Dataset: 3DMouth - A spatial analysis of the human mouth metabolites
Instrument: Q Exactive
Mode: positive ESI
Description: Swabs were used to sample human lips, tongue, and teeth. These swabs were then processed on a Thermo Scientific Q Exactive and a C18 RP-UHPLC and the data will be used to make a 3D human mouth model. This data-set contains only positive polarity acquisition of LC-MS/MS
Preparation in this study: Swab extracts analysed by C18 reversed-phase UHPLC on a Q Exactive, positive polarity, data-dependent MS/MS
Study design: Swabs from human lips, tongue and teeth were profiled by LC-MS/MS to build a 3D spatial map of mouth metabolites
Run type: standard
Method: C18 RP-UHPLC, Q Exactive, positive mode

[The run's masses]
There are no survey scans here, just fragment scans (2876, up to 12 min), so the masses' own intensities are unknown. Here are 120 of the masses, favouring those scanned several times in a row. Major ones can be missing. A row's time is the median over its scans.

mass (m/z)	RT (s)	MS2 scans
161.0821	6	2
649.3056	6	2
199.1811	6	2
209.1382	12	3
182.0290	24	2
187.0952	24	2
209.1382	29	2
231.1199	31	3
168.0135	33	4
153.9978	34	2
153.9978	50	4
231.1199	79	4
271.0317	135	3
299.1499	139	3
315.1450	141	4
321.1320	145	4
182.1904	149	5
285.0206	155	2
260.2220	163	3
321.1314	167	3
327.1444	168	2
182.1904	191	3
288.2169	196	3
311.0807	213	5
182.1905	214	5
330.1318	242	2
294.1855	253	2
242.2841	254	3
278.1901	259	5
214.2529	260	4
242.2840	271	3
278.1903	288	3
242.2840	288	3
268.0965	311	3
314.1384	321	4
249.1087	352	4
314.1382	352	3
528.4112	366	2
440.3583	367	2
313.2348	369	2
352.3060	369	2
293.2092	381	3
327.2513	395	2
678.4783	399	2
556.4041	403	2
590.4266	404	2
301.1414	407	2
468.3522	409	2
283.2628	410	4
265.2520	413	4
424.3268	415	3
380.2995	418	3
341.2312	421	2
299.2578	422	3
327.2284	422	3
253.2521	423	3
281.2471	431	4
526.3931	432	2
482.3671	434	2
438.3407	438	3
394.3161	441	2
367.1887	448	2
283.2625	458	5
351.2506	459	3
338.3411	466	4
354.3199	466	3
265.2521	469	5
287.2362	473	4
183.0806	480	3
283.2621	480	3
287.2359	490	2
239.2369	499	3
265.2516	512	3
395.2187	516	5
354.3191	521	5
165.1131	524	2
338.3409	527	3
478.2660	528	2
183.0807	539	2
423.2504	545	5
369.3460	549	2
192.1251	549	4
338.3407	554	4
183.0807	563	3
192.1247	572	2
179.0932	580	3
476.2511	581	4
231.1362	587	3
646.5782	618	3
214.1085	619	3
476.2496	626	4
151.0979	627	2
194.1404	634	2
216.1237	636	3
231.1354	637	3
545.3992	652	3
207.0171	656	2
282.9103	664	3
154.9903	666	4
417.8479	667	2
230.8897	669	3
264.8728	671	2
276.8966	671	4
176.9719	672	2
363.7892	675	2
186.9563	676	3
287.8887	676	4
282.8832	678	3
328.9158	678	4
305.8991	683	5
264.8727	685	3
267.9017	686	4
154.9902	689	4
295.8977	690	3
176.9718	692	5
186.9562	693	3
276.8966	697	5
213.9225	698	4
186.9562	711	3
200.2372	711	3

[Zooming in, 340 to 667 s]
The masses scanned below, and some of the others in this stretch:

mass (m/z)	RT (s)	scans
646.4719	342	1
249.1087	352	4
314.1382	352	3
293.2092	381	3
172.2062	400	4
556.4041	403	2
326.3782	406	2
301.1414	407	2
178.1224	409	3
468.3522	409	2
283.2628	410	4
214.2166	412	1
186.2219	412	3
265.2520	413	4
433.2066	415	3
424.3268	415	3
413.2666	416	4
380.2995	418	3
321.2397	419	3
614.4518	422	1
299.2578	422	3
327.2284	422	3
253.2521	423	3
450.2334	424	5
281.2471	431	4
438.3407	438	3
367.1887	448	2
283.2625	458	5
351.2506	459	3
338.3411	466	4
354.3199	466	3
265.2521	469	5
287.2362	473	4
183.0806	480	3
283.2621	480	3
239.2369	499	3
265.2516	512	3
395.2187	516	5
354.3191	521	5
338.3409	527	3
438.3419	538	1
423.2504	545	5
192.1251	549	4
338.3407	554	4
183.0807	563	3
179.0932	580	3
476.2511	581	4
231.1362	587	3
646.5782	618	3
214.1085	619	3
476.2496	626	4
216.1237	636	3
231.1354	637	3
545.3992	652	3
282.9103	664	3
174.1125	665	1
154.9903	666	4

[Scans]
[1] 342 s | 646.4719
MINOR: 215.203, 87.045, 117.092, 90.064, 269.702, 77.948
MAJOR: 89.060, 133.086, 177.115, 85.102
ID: Peaks explained: 133.086 C6H13O3+, 89.060 C4H9O2+. Tentatively CCCCCCCCCOCCOCCOCCOCCOCCOCCOCCOCCOCCOCCOCCO (C31H64O12, [M+NH4]+). Estimated probability 0.67.
Possible structures for C31H64O12 [M+NH4]+ (probability):
  CCCCCCCCCOCCOCCOCCOCCOCCOCCOCCOCCOCCOCCOCCO (0.67)
  none of these (0.33)

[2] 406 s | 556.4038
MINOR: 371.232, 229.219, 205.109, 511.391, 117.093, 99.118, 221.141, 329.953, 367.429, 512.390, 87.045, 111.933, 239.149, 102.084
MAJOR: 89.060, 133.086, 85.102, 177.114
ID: Best ion formula, uncertain: C27H58NO10+. A better scan would help confirm this. Estimated probability 0.71.
Possible structures for C27H54O10 [M+NH4]+ (probability):
  CCCCCCCCCCCOCCOCCOCCOCCOCCOCCOCCOCC(=O)O (0.28)
  none of these (0.72)

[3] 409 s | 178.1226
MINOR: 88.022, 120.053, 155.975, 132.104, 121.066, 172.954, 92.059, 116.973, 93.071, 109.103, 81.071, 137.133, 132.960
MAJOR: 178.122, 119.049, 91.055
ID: Precursor loses C3H9N to 119.049. Composition C11H16NO+; not identified further. A better scan would help confirm this. Estimated probability 0.98.

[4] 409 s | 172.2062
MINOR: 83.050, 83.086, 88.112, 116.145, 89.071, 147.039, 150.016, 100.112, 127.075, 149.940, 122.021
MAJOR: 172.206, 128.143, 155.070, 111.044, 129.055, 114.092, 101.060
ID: Precursor loses C4H8 to 116.145. Best ion formula, uncertain: C11H26N+. This spectrum alone may not be enough to confirm it.

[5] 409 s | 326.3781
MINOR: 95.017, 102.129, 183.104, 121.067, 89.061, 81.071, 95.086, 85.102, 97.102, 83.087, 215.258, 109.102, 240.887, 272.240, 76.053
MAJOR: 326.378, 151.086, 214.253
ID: Best ion formula, uncertain: C22H48N+. A better scan would help confirm this.

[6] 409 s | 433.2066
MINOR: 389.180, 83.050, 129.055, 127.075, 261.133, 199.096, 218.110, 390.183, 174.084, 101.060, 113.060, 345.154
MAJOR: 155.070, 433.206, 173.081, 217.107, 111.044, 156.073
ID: Tentatively 1,4,7,14,17,20-hexaoxacyclohexacosane-8,13,21,26-tetrone, O=C1CCCCC(=O)OCCOCCOC(=O)CCCCC(=O)OCCOCCO1 (C20H32O10, [M+H]+). Estimated probability 0.67.
Possible structures for C20H32O10 [M+H]+ (probability):
  1,4,7,14,17,20-hexaoxacyclohexacosane-8,13,21,26-tetrone, O=C1CCCCC(=O)OCCOCCOC(=O)CCCCC(=O)OCCOCCO1 (0.67)
  none of these (0.33)

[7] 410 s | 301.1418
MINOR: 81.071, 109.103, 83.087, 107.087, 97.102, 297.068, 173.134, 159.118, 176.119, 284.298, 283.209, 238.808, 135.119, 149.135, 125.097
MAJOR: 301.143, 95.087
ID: Best ion formula, uncertain: C18H21O4+. A better scan would help confirm this. Estimated probability 0.69.

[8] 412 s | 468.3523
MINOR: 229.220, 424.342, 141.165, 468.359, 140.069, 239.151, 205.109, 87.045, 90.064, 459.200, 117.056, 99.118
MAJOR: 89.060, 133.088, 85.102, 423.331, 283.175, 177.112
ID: Precursor loses CH3NO to 423.331. Best ion formula, uncertain: C23H50NO8+. This spectrum alone may not be enough to confirm it. Estimated probability 0.60.

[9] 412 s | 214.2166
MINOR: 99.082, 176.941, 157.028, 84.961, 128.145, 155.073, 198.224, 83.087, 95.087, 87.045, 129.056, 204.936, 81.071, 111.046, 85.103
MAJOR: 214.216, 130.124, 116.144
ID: Best ion formula, uncertain: C13H28NO+. A better scan would help confirm this. Estimated probability 0.88.

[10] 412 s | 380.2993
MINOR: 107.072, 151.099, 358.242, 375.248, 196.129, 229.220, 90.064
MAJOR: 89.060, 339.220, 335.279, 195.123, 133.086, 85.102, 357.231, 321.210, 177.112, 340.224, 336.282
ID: Precursor loses CH3NO to 335.279. Likely formula C19H38O6 ([M+NH4]+, ion C19H42NO6+). A better scan would help confirm this. Estimated probability 0.91.
Possible structures for C19H38O6 [M+NH4]+ (probability):
  CCCCCCCCCCOCCOCCOCCOCCOC=O (in silico) (0.17)
  none of these (0.83)

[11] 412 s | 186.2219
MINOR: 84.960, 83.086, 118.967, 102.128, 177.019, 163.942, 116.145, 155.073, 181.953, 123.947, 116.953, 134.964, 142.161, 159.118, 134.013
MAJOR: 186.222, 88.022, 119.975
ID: Best ion formula, uncertain: C12H28N+. Possibly formed in the source.

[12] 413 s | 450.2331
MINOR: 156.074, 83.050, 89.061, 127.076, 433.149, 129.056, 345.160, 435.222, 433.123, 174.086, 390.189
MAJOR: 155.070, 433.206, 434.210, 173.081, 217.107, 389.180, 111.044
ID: Precursor loses NH3 to 433.206. Assigned ions: 433.206 C20H33O10+, 389.180 C18H29O9+, 217.107 C10H17O5+, 173.081 C8H13O4+, 155.070 C8H11O3+, 111.044 C6H7O2+. [M+NH4]+ of C20H32O10, probably 1,4,7,14,17,20-hexaoxacyclohexacosane-8,13,21,26-tetrone, O=C1CCCCC(=O)OCCOCCOC(=O)CCCCC(=O)OCCOCCO1. Estimated probability 0.74.
Possible structures for C20H32O10 [M+NH4]+ (probability):
  1,4,7,14,17,20-hexaoxacyclohexacosane-8,13,21,26-tetrone, O=C1CCCCC(=O)OCCOCCOC(=O)CCCCC(=O)OCCOCCO1 (0.74)
  none of these (0.26)

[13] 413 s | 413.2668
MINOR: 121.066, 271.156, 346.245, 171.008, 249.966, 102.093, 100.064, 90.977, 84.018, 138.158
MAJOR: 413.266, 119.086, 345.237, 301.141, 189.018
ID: Fragment formulas: 301.141 C16H22NaO4+, 121.066 C8H9O+, 119.086 C9H11+. Likely formula C24H38O4 ([M+Na]+, ion C24H38NaO4+). Estimated probability 0.78. Class: Benzene and substituted derivatives.
Possible structures for C24H38O4 [M+Na]+ (probability):
  Diisooctyl phthalate, CC(C)CCCCCOC(=O)c1ccccc1C(=O)OCCCCCC(C)C (0.39)
  Dioctyl Phthalate, CCCCCCCCOC(=O)c1ccccc1C(=O)OCCCCCCCC (0.21)
  CCCCCCC(C)OC(=O)c1ccccc1C(=O)OC(C)CCCCCC (0.13)
  bis(ethylhexyl)phthalate, CCCCCC(CC)OC(=O)c1ccccc1C(=O)OC(CC)CCCCC (0.05)
  bis(2-methylheptyl) benzene-1,2-dicarboxylate, CCCCCC(C)COC(=O)c1ccccc1C(=O)OCC(C)CCCCC (0.04)
  none of these (0.18)

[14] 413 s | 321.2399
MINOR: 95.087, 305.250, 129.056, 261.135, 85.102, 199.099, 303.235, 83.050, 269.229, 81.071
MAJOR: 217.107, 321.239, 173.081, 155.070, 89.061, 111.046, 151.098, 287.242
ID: Best ion formula, uncertain: C18H34NaO3+. A better scan would help confirm this.

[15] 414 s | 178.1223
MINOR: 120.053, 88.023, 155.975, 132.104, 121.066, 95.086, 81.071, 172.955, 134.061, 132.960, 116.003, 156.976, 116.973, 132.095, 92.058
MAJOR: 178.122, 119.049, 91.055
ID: Precursor loses C3H9N to 119.049. Composition C11H16NO+; not identified further. A better scan would help confirm this. Estimated probability 0.97.

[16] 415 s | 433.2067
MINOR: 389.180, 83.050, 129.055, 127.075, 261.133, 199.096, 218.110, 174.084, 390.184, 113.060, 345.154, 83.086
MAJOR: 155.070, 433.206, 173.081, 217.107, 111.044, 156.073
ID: Peaks explained: 217.107 C10H17O5+, 173.081 C8H13O4+, 155.070 C8H11O3+, 111.044 C6H7O2+. Tentatively 1,4,7,14,17,20-hexaoxacyclohexacosane-8,13,21,26-tetrone, O=C1CCCCC(=O)OCCOCCOC(=O)CCCCC(=O)OCCOCCO1 (C20H32O10, [M+H]+). Estimated probability 0.67.
Possible structures for C20H32O10 [M+H]+ (probability):
  1,4,7,14,17,20-hexaoxacyclohexacosane-8,13,21,26-tetrone, O=C1CCCCC(=O)OCCOCCOC(=O)CCCCC(=O)OCCOCCO1 (0.67)
  none of these (0.33)

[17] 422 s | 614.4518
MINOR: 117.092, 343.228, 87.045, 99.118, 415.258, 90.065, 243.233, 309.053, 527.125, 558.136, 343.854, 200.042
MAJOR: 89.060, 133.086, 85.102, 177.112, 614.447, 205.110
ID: Likely formula C30H60O11 ([M+NH4]+, ion C30H64NO11+). Estimated probability 0.86. Class: Carboxylic acids and derivatives. A better scan would help confirm this.
Possible structures for C30H60O11 [M+NH4]+ (probability):
  CCCCCCCCCCCOCCOCCOCCOCCOCCOCCOCCOCCOCCC(=O)O (in silico) (0.09)
  CCCCCCCCCCCC(=O)OCCOCCOCCOCCOCCOCCOCCOCCOCCO (0.05)
  CCCCCCCCCCCOCCOCCOCCOCCOCCOCCOCCOCCOCC(=O)OC (in silico) (0.05)
  none of these (0.81)

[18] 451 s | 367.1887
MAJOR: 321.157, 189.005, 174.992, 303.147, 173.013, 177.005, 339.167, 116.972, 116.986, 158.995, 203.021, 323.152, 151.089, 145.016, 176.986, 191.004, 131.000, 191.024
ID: No formula scored well. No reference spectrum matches.

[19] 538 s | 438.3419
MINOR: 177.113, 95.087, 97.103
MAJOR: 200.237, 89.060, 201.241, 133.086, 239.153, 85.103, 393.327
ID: Small ions: 89.060 C4H9O2+, 85.103 C6H13+. Possible markers: 89.060 (polyethylene glycol unit). Tentative formulas, best first: C22H48NO7+, score 0.34. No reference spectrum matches.

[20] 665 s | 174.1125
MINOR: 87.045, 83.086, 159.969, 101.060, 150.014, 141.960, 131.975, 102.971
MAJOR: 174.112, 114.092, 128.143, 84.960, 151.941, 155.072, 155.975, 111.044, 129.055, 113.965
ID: Precursor loses C2H7N to 129.055, C2H4O2 to 114.092. Best ion formula, uncertain: C8H16NO3+.

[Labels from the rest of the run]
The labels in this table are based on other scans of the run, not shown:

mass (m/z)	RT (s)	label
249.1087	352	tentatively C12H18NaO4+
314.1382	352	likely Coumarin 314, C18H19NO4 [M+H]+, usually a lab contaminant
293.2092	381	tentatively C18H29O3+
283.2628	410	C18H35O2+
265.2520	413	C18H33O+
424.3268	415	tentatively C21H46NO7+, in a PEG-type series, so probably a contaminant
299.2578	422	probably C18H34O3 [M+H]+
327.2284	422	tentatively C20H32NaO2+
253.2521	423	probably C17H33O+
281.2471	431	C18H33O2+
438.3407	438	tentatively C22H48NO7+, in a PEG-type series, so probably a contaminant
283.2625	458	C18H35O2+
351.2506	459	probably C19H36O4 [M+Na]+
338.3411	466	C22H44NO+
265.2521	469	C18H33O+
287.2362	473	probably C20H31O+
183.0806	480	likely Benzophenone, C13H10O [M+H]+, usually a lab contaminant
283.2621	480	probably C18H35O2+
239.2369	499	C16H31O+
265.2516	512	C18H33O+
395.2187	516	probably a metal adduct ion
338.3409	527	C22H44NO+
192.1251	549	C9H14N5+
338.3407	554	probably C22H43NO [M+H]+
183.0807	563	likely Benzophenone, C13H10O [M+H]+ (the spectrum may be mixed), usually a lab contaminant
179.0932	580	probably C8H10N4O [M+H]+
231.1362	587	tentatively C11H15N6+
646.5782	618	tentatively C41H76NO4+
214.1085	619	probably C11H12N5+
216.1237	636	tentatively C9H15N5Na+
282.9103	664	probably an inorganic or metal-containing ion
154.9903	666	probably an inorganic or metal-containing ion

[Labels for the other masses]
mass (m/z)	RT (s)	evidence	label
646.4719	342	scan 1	tentatively CCCCCCCCCOCCOCCOCCOCCOCCOCCOCCOCCOCCOCCOCCO, C31H64O12 [M+NH4]+, usually a lab contaminant
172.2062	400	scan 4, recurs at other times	tentatively C11H26N+ (perhaps background, or a peak's tail)
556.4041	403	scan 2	tentatively C27H58NO10+, in a PEG-type series, so probably a contaminant
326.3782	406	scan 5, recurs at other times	tentatively C22H48N+ (perhaps background, or a peak's tail)
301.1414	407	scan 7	tentatively C18H21O4+
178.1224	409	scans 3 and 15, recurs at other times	probably C11H16NO+ (perhaps background, or a peak's tail)
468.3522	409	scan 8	tentatively C23H50NO8+, in a PEG-type series, so probably a contaminant
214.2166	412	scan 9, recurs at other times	tentatively C13H28NO+ (perhaps background, or a peak's tail)
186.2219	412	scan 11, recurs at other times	tentatively C12H28N+ (perhaps background, or a peak's tail)
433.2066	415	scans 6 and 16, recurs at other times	tentatively 1,4,7,14,17,20-hexaoxacyclohexacosane-8,13,21,26-tetrone, C20H32O10 [M+H]+, usually a lab contaminant (perhaps background, or a peak's tail)
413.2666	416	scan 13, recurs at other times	probably C24H38O4 [M+Na]+ (perhaps background, or a peak's tail)
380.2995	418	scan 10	probably C19H38O6 [M+NH4]+, in a PEG-type series, so probably a contaminant
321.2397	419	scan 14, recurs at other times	tentatively C18H34NaO3+ (perhaps background, or a peak's tail)
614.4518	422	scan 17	probably C30H60O11 [M+NH4]+
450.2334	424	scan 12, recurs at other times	likely 1,4,7,14,17,20-hexaoxacyclohexacosane-8,13,21,26-tetrone, C20H32O10 [M+NH4]+, usually a lab contaminant (perhaps background, or a peak's tail)
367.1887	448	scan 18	unknown
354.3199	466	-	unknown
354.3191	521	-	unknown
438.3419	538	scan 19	unknown
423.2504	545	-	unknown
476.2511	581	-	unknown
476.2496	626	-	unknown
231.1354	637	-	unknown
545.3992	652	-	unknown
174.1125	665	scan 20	tentatively C8H16NO3+